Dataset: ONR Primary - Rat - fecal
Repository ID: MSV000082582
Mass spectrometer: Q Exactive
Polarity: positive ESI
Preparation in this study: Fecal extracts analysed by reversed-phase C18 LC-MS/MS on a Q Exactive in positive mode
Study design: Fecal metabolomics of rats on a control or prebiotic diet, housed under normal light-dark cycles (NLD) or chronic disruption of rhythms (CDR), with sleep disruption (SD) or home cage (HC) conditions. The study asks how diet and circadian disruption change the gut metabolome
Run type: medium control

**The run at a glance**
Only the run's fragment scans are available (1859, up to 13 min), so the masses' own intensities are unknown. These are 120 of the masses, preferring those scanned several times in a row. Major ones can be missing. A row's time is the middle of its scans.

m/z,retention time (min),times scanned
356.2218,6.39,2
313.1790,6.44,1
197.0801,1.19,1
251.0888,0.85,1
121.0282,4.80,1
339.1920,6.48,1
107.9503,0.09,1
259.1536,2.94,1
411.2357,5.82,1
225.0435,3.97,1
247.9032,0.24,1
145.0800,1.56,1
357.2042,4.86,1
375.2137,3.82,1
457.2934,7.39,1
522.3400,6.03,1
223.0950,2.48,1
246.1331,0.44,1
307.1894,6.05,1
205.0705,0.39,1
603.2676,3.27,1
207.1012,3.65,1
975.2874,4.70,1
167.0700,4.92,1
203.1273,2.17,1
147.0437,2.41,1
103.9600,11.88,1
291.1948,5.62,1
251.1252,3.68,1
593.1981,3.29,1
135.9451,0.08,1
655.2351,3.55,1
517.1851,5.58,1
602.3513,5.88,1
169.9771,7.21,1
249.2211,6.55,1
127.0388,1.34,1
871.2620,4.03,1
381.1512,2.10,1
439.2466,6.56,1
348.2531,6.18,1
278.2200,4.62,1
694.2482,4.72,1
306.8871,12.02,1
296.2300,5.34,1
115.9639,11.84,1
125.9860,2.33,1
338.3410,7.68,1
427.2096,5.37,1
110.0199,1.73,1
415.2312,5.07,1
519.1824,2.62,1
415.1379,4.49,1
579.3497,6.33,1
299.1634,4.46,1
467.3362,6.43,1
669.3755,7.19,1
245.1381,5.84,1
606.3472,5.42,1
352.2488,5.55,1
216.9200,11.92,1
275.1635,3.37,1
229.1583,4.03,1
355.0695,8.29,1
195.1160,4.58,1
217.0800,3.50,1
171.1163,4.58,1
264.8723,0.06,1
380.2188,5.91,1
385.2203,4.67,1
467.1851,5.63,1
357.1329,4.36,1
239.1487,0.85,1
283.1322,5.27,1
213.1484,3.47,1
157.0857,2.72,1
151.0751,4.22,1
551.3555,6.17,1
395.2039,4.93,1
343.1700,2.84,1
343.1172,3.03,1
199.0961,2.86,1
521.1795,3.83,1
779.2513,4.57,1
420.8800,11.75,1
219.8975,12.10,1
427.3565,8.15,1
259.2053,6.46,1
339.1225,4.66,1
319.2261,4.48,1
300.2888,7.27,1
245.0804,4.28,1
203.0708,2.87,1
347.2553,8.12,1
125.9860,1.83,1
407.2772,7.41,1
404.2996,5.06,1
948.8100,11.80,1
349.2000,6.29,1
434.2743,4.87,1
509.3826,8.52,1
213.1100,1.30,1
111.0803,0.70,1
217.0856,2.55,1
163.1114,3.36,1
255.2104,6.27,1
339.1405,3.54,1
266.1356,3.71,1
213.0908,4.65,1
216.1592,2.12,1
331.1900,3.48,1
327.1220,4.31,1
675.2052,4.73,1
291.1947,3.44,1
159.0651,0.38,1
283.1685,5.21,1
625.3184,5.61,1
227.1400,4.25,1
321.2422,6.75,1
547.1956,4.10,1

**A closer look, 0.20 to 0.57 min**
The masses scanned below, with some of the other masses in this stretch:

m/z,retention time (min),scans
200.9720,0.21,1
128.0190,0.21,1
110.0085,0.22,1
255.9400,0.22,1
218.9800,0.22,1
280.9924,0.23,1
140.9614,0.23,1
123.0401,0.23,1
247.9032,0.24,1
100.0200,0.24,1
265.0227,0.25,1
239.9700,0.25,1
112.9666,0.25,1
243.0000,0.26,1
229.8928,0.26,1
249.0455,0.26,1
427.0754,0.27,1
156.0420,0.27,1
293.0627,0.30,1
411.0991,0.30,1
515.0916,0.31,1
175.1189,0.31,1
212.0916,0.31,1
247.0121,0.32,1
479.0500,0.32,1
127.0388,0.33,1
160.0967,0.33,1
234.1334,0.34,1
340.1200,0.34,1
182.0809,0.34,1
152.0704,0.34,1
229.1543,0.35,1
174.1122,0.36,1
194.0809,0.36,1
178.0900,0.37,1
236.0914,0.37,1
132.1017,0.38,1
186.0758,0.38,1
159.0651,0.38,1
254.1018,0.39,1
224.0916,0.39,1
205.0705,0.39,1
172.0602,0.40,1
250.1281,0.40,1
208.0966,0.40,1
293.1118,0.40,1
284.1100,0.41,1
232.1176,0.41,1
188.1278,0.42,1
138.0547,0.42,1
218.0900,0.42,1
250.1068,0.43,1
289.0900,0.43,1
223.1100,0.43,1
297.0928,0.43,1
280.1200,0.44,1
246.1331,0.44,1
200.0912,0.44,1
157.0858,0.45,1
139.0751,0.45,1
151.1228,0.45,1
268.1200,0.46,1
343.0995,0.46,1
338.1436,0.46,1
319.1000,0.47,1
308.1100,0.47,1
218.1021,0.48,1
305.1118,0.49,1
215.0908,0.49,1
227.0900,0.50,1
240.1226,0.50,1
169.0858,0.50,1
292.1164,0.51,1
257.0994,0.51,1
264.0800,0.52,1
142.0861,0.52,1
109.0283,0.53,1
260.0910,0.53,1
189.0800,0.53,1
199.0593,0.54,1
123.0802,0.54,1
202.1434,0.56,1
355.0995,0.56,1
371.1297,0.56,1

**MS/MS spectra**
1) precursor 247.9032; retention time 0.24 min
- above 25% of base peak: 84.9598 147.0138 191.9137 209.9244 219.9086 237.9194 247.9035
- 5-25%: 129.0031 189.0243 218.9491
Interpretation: Likely inorganic or metal-containing ion.

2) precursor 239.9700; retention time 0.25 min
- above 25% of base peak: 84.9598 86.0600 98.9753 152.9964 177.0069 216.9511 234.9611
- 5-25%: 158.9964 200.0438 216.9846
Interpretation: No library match. Formula: undetermined.

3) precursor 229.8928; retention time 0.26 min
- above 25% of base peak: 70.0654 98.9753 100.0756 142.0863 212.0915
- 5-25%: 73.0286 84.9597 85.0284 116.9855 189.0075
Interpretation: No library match. Formula: undetermined.

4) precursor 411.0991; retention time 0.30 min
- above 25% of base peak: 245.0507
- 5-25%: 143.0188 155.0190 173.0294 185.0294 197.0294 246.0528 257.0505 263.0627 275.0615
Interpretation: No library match. Tentative formulas, best first: C19H18F3N2O3S+, score 0.17.

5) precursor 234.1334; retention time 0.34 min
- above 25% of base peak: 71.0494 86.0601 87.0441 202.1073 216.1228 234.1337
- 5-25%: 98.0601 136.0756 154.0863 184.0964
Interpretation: Ion C10H20NO5+, likely [M+H]+ of C10H19NO5; structure open.
Possible structures for C10H19NO5 [M+H]+ (probability): Hopantenic acid, CC(C)(CO)C(O)C(=O)NCCCC(=O)O, p=0.46 | something else, p=0.54
Assigned peaks: 71.0494: C4H7O+ | 86.0601: C4H8NO+ | 87.0441: C4H7O2+ | 98.0601: C5H8NO+ | 136.0756: C8H10NO+ | 154.0863: C8H12NO2+ | 184.0964: C9H14NO3+ | 202.1073: C9H16NO4+ (loss of CH4O) | 216.1228: C10H18NO4+ (loss of H2O) | 234.1337: C10H20NO5+ precursor

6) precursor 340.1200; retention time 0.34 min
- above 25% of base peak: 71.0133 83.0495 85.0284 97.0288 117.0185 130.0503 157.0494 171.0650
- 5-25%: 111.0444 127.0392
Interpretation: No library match. Tentative formulas, best first: C16H22NO5S+, score 0.51. If right, neutral C16H21NO5S, [M+H]+. Under C16H22NO5S+: fragments: 171.0650 C8H11O4+, 157.0494 C7H9O4+, 130.0503 C5H8NO3+, 127.0392 C6H7O3+, 117.0185 C4H5O4+, 111.0444 C6H7O2+, 97.0288 C5H5O2+, 85.0284 C4H5O2+, 83.0495 C5H7O+, 71.0133 C3H3O2+.

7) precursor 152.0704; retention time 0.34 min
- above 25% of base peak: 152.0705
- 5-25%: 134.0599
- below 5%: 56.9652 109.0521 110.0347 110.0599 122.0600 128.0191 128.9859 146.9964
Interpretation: Ion C8H10NO2+, likely [M+H]+ of C8H9NO2; structure open.
Assigned peaks: 109.0521: C6H7NO+• | 110.0599: C6H8NO+ (loss of C2H2O) | 122.0600: C7H8NO+ (loss of CH2O) | 134.0599: C8H8NO+ (loss of H2O) | 152.0705: C8H10NO2+ precursor

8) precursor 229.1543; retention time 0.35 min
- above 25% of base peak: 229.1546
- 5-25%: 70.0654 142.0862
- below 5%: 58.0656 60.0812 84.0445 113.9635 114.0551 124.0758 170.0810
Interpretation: [M]+ of C11H21N2O3; best candidate, uncertain: Tmap, CC(C(=O)N1CCCC1C(=O)[O-])[N+](C)(C)C. Class: Carboxylic acids and derivatives.
Possible structures for C11H20N2O3 [M]+ (probability): Tmap, CC(C(=O)N1CCCC1C(=O)[O-])[N+](C)(C)C, p=0.67 | something else, p=0.33
Assigned peaks: 58.0656: C3H8N+ | 60.0812: C3H10N+ | 70.0654: C4H8N+ | 84.0445: C4H6NO+ | 114.0551: C5H8NO2+ | 124.0758: C7H10NO+ | 142.0862: C7H12NO2+ (loss of C4H9NO) | 170.0810: C8H12NO3+ (loss of C3H9N) | 229.1546: C11H21N2O3+ precursor

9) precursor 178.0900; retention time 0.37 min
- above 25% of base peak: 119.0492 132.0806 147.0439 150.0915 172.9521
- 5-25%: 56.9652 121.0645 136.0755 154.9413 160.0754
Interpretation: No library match. Formula: undetermined.

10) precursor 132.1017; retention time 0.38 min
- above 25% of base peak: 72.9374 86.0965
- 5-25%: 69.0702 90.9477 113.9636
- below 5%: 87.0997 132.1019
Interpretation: [M+H]+ of C6H13NO2; a weak lead is Isoleucine, CCC(C)C(N)C(=O)O or something close to it. Class: Carboxylic acids and derivatives.
Assigned peaks: 69.0702: C5H9+ (loss of CH5NO2) | 86.0965: C5H12N+ (loss of CH2O2) | 132.1019: C6H14NO2+ precursor

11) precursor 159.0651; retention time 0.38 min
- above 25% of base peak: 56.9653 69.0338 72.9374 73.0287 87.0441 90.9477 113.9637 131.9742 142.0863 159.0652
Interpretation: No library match. Formula: undetermined. Small ions: 87.0441 C4H7O2+, 73.0287 C3H5O2+, 69.0338 C4H5O+.

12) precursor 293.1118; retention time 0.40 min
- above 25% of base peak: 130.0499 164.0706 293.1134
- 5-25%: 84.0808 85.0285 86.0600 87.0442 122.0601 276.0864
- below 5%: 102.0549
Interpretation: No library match. Tentative formulas, best first: C14H17N2O5+, score 0.82. If right, neutral C14H16N2O5, [M+H]+. Under C14H17N2O5+: peaks explained: 276.0864 C14H14NO5+, 164.0706 C9H10NO2+, 130.0499 C5H8NO3+, 122.0601 C7H8NO+, 102.0549 C4H8NO2+, 87.0442 C4H7O2+, 86.0600 C4H8NO+, 85.0285 C4H5O2+, 84.0808 C5H10N+. Neutral losses: NH3 to 276.0864, C5H7NO3 to 164.0706.

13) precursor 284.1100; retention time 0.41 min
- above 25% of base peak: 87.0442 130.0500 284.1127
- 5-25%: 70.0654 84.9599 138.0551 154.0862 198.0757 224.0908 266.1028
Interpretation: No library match. Formula: undetermined. Small ions: 154.0862 C8H12NO2+, 130.0500 C5H8NO3+, 87.0442 C4H7O2+, 70.0654 C4H8N+. Commonly read as 70.0654 (proline immonium), though other structures fit.

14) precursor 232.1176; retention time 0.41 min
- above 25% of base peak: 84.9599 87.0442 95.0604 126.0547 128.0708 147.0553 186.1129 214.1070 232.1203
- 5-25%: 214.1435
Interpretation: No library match. Formula: undetermined. Neutral losses: H2O to 214.1070, CH2O2 to 186.1129. Small ions: 128.0708 C6H10NO2+, 126.0547 C6H8NO2+, 95.0604 C5H7N2+, 87.0442 C4H7O2+.

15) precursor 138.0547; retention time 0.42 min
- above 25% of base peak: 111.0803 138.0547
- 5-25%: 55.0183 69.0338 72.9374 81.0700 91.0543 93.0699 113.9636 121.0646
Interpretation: Composition C7H8NO2+; not identified further.
Assigned peaks: 55.0183: C3H3O+ (loss of C4H5NO) | 69.0338: C4H5O+ (loss of C3H3NO) | 138.0547: C7H8NO2+ precursor

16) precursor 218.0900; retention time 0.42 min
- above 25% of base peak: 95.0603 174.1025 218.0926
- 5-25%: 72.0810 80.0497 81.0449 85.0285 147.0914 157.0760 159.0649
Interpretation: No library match. Formula: undetermined. Small ions: 147.0914 C9H11N2+, 95.0603 C5H7N2+, 85.0285 C4H5O2+, 81.0449 C4H5N2+, 80.0497 C5H6N+, 72.0810 C4H10N+.

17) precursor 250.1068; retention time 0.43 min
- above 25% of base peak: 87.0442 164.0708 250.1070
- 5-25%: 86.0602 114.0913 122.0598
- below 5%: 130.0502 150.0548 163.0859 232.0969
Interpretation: Composition C13H16NO4+; not identified further.
Possible structures for C13H15NO4 [M+H]+ (probability): 4-[(2-oxo-3,4-dihydro-1H-quinolin-7-yl)oxy]butanoic acid, O=C(O)CCCOc1ccc2c(c1)NC(=O)CC2, p=0.16 | something else, p=0.84
Assigned peaks: 86.0602: C4H8NO+ | 87.0442: C4H7O2+ | 114.0913: C6H12NO+ | 122.0598: C7H8NO+ | 130.0502: C5H8NO3+ | 150.0548: C8H8NO2+ | 164.0708: C9H10NO2+ (loss of C4H6O2) | 232.0969: C13H14NO3+ (loss of H2O) | 250.1070: C13H16NO4+ precursor

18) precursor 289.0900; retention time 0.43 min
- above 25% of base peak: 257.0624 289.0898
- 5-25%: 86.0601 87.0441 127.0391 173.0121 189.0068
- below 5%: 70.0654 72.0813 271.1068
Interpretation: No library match. Formula: undetermined. Small ions: 127.0391 C6H7O3+, 87.0441 C4H7O2+, 86.0601 C4H8NO+, 72.0813 C4H10N+, 70.0654 C4H8N+.

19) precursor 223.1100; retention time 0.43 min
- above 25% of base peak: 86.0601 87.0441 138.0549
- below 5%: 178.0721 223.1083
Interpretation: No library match. Tentative formulas, best first: C8H19N2O3S+, score 0.19. Small ions: 87.0441 C4H7O2+, 86.0601 C4H8NO+.

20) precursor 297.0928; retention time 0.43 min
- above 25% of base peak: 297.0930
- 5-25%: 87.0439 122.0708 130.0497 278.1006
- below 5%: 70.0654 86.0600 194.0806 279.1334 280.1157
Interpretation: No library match. Formula: undetermined. Small ions: 130.0497 C5H8NO3+, 87.0439 C4H7O2+, 86.0600 C4H8NO+, 70.0654 C4H8N+. Commonly read as 70.0654 (proline immonium), though other structures fit.

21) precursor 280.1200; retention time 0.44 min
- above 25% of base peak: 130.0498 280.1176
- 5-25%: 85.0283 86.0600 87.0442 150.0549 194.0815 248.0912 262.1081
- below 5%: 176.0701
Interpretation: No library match. Tentative formulas, best first: C11H22NO5S+, score 0.67. If right, neutral C11H21NO5S, [M+H]+. Under C11H22NO5S+: assigned product ions: 194.0815 C10H12NO3+, 176.0701 C10H10NO2+, 150.0549 C8H8NO2+, 130.0498 C5H8NO3+, 87.0442 C4H7O2+, 86.0600 C4H8NO+, 85.0283 C4H5O2+.

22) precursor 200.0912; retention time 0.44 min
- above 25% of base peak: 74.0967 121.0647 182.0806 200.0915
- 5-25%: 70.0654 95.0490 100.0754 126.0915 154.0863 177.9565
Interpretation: Composition C9H14NO4+; not identified further.
Assigned peaks: 70.0654: C4H8N+ | 95.0490: C6H7O+ | 100.0754: C5H10NO+ | 121.0647: C8H9O+ (loss of CH5NO3) | 126.0915: C7H12NO+ (loss of C2H2O3) | 154.0863: C8H12NO2+ (loss of CH2O2) | 182.0806: C9H12NO3+ (loss of H2O) | 200.0915: C9H14NO4+ precursor

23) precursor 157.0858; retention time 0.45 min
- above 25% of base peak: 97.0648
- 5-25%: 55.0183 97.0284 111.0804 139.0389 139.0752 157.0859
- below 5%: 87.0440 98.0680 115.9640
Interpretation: Composition C8H13O3+; not identified further.
Assigned peaks: 55.0183: C3H3O+ | 87.0440: C4H7O2+ (loss of C4H6O) | 97.0284: C5H5O2+ (loss of C3H8O) | 97.0648: C6H9O+ (loss of C2H4O2) | 111.0804: C7H11O+ (loss of CH2O2) | 139.0752: C8H11O2+ (loss of H2O) | 157.0859: C8H13O3+ precursor

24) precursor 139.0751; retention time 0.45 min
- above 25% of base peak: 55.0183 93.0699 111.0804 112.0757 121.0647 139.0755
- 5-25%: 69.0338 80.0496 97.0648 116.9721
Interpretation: Composition C8H11O2+; not identified further.
Assigned peaks: 55.0183: C3H3O+ (loss of C5H8O) | 69.0338: C4H5O+ (loss of C4H6O) | 93.0699: C7H9+ (loss of CH2O2) | 97.0648: C6H9O+ (loss of C2H2O) | 111.0804: C7H11O+ (loss of CO) | 121.0647: C8H9O+ (loss of H2O) | 139.0755: C8H11O2+ precursor

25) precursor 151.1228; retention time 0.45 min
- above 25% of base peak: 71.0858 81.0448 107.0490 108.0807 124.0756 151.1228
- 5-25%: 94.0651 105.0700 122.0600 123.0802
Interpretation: Ion C9H15N2+, likely [M+H]+ of C9H14N2; structure open.
Assigned peaks: 71.0858: C5H11+ (loss of C4H4N2) | 81.0448: C4H5N2+ (loss of C5H10) | 94.0651: C6H8N+ (loss of C3H7N) | 105.0700: C8H9+ (loss of CH6N2) | 108.0807: C7H10N+ (loss of C2H5N) | 151.1228: C9H15N2+ precursor

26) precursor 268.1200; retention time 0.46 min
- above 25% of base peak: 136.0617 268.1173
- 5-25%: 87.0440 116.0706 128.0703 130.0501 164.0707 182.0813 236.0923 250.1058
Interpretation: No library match. Formula: undetermined. Small ions: 136.0617 C5H6N5+, 130.0501 C5H8NO3+, 116.0706 C5H10NO2+, 87.0440 C4H7O2+. Commonly read as 136.0617 (protonated adenine), though other structures fit.

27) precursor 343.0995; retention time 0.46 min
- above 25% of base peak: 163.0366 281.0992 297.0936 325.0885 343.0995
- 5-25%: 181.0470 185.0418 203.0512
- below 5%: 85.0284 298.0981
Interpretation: Ion C13H20NaO9+, likely [M+Na]+ of C13H20O9; structure open.
Assigned peaks: 85.0284: C4H5O2+ | 163.0366: C7H8NaO3+ | 181.0470: C7H10NaO4+ | 185.0418: C6H10NaO5+ | 281.0992: C12H18NaO6+ (loss of CH2O3) | 297.0936: C12H18NaO7+ (loss of CH2O2) | 325.0885: C13H18NaO8+ (loss of H2O) | 343.0995: C13H20NaO9+ precursor

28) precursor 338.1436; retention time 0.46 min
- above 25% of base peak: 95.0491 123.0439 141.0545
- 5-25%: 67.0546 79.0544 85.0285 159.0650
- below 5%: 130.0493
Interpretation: Appears at about the same time as scan 27, and together they fit one molecule, C13H20O9, as [M+Na]+ there and [M+NH4]+ here. That would make the ion C13H24NO9+.
Assigned peaks: 67.0546: C5H7+ | 79.0544: C6H7+ | 85.0285: C4H5O2+ | 95.0491: C6H7O+ | 123.0439: C7H7O2+ | 141.0545: C7H9O3+ | 159.0650: C7H11O4+

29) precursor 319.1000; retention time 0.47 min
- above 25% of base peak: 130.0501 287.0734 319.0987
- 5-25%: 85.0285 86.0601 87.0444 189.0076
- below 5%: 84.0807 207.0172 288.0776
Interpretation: Best ion formula, uncertain: C11H20NaO9+. This scan alone may not settle the call.
Possible structures for C11H20O9 [M+Na]+ (probability): COC1OC(COC2OC(CO)C(O)C2O)C(O)C1O, p=0.14 | COC1OC(CO)C(OC2OC(CO)C(O)C2O)C1O, p=0.03 | COC1OCC(O)C(O)C1OC1OCC(O)C(O)C1O, p=0.03 | COC1OC(CO)C(O)C1OC1OC(CO)C(O)C1O, p=0.03 | something else, p=0.77
Assigned peaks: 85.0285: C4H5O2+ | 87.0444: C4H7O2+ | 287.0734: C10H16NaO8+ (loss of CH4O) | 319.0987: C11H20NaO9+ precursor

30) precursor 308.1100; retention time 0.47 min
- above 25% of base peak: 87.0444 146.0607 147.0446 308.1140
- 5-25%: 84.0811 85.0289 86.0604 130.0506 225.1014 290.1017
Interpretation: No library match. Formula: undetermined. Small ions: 87.0444 C4H7O2+, 86.0604 C4H8NO+, 85.0289 C4H5O2+, 84.0811 C5H10N+. Commonly read as 84.0811 (lysine or pipecolate immonium), though other structures fit.

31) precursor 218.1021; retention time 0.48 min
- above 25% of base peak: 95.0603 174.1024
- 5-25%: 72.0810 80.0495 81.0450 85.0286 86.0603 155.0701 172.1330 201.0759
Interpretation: Best ion formula, uncertain: C9H16NO5+.

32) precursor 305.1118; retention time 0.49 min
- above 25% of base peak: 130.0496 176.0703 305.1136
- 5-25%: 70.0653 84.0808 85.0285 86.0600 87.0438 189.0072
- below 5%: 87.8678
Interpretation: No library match. Tentative formulas, best first: C15H17N2O5+, score 0.32. Neutral losses: C5H7NO3 to 176.0703. Small ions: 130.0496 C5H8NO3+, 87.0438 C4H7O2+, 86.0600 C4H8NO+, 85.0285 C4H5O2+, 84.0808 C5H10N+, 70.0653 C4H8N+.

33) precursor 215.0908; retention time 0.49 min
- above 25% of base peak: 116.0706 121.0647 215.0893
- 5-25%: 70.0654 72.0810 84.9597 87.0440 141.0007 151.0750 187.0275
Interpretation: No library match. Formula: undetermined. Neutral losses: CH2O2 + H2O to 151.0750. Small ions: 121.0647 C8H9O+, 87.0440 C4H7O2+, 72.0810 C4H10N+, 70.0654 C4H8N+.

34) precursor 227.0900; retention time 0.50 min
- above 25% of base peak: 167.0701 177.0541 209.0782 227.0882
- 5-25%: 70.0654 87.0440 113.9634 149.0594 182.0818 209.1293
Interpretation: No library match. Formula: undetermined. Neutral losses: C2H4O2 to 167.0701. Small ions: 87.0440 C4H7O2+, 70.0654 C4H8N+. Commonly read as 70.0654 (proline immonium), though other structures fit.

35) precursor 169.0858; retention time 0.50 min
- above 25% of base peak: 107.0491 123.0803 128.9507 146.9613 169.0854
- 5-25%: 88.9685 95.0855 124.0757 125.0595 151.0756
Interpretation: Composition C9H13O3+; not identified further.

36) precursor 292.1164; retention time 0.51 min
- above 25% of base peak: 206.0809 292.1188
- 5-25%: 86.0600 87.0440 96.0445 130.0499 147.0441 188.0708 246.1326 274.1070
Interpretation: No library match. Tentative formulas, best first: C15H18NO5+, score 0.76. If right, neutral C15H17NO5, [M+H]+. Under C15H18NO5+: fragment formulas: 274.1070 C15H16NO4+, 206.0809 C11H12NO3+, 188.0708 C11H10NO2+, 147.0441 C9H7O2+, 130.0499 C5H8NO3+, 96.0445 C5H6NO+, 87.0440 C4H7O2+, 86.0600 C4H8NO+. Neutral losses: H2O to 274.1070.

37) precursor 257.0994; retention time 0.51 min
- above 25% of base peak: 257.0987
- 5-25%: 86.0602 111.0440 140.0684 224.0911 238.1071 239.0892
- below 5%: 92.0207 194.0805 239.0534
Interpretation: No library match. Formula: undetermined. Neutral losses: H2O to 239.0892. Small ions: 86.0602 C4H8NO+.

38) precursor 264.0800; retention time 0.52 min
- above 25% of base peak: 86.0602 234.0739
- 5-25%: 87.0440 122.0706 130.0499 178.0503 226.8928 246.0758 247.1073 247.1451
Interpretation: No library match. Formula: undetermined. Small ions: 86.0602 C4H8NO+.

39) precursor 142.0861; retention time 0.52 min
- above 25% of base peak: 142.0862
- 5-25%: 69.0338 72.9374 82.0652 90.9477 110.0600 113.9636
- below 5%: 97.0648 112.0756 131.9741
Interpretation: Composition C7H12NO2+; not identified further. Another ion of the same compound would help confirm this.
Assigned peaks: 69.0338: C4H5O+ (loss of C3H7NO) | 82.0652: C5H8N+ (loss of C2H4O2) | 97.0648: C6H9O+ (loss of CH3NO) | 110.0600: C6H8NO+ (loss of CH4O) | 112.0756: C6H10NO+ (loss of CH2O) | 142.0862: C7H12NO2+ precursor

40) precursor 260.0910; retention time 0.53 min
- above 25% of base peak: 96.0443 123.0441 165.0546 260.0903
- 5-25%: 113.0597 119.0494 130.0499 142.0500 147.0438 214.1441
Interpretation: Ion C14H14NO4+, likely [M]+ of C14H14NO4; structure open.
Possible structures for C14H14NO4 [M]+ (probability): O=C(O)C(Cc1ccc(O)cc1)[n+]1cccc(O)c1 (in silico), p=0.22 | something else, p=0.78
Assigned peaks: 96.0443: C5H6NO+ | 113.0597: C6H9O2+ | 119.0494: C8H7O+ | 123.0441: C7H7O2+ | 130.0499: C5H8NO3+ | 142.0500: C6H8NO3+ | 147.0438: C9H7O2+ | 165.0546: C9H9O3+ (loss of C5H5NO) | 260.0903: C14H14NO4+ precursor

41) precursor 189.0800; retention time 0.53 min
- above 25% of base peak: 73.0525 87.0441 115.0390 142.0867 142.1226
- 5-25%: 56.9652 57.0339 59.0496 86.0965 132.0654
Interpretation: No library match. Formula: undetermined. Small ions: 86.0965 C5H12N+, 59.0496 C3H7O+, 57.0339 C3H5O+. Commonly read as 86.0965 (leucine or isoleucine immonium), though other structures fit.

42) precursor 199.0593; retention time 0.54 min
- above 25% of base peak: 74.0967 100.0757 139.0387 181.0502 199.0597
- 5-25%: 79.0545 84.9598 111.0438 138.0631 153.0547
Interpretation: Best ion formula, uncertain: C9H11O5+.

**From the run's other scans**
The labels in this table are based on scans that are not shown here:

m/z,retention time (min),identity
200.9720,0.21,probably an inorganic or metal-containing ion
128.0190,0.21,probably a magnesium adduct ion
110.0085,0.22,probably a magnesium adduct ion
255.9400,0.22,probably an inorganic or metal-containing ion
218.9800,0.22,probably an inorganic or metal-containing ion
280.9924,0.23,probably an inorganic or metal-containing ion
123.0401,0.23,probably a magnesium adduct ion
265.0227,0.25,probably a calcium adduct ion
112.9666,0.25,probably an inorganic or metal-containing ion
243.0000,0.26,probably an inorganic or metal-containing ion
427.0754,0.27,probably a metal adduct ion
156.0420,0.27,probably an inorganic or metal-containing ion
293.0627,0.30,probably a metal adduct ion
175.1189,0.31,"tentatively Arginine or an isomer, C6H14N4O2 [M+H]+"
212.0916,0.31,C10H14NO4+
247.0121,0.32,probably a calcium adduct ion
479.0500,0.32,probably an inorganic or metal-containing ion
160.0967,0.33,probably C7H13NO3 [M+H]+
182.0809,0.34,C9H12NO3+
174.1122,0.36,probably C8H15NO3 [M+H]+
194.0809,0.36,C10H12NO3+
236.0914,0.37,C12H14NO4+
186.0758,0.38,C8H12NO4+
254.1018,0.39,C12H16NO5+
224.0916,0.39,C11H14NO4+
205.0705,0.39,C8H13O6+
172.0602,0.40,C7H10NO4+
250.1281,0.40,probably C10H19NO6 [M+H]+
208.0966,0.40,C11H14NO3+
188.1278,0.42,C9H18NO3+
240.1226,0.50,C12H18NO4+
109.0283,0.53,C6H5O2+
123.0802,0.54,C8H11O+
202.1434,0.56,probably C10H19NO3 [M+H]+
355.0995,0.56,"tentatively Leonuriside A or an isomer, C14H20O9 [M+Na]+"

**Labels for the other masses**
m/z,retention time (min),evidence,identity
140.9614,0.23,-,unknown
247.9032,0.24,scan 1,probably an inorganic or metal-containing ion
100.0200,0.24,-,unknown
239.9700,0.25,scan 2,unknown
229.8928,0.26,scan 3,unknown
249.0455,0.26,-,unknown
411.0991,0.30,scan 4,unknown
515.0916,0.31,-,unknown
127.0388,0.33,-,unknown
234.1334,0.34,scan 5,probably C10H19NO5 [M+H]+
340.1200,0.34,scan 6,unknown
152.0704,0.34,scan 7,probably C8H9NO2 [M+H]+
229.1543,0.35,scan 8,"tentatively Tmap, C11H21N2O3 [M]+"
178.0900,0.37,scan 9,unknown
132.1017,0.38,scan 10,"tentatively Isoleucine or an isomer, C6H13NO2 [M+H]+"
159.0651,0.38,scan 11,unknown
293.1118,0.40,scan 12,unknown
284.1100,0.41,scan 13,unknown
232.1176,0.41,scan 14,unknown
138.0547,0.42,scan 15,C7H8NO2+
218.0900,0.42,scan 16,unknown
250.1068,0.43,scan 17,C13H16NO4+
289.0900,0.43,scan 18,unknown
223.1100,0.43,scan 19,unknown
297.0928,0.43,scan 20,unknown
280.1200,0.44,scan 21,unknown
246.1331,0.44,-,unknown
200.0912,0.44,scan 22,C9H14NO4+
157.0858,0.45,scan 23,C8H13O3+
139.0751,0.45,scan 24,C8H11O2+
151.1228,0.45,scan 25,probably C9H14N2 [M+H]+
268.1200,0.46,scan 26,unknown
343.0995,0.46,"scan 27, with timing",probably [M+Na]+ of the molecule that gives 338.1436 (C13H20O9)
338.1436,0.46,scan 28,probably C13H20O9 [M+NH4]+
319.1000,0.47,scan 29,tentatively C11H20NaO9+
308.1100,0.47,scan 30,unknown
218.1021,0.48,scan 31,tentatively C9H16NO5+
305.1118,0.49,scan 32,unknown
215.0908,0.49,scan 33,unknown
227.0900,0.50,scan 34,unknown
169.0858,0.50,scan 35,probably C9H13O3+
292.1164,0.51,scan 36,unknown
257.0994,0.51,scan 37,unknown
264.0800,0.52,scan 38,unknown
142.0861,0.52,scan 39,probably C7H12NO2+
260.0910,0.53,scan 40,probably C14H14NO4 [M]+
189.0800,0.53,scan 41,unknown
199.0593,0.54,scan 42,tentatively C9H11O5+
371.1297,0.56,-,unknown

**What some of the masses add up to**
- At 0.46 min, 2 masses probably come from one molecule, C13H20O9: 338.1436 [M+NH4]+ and 343.0995 [M+Na]+.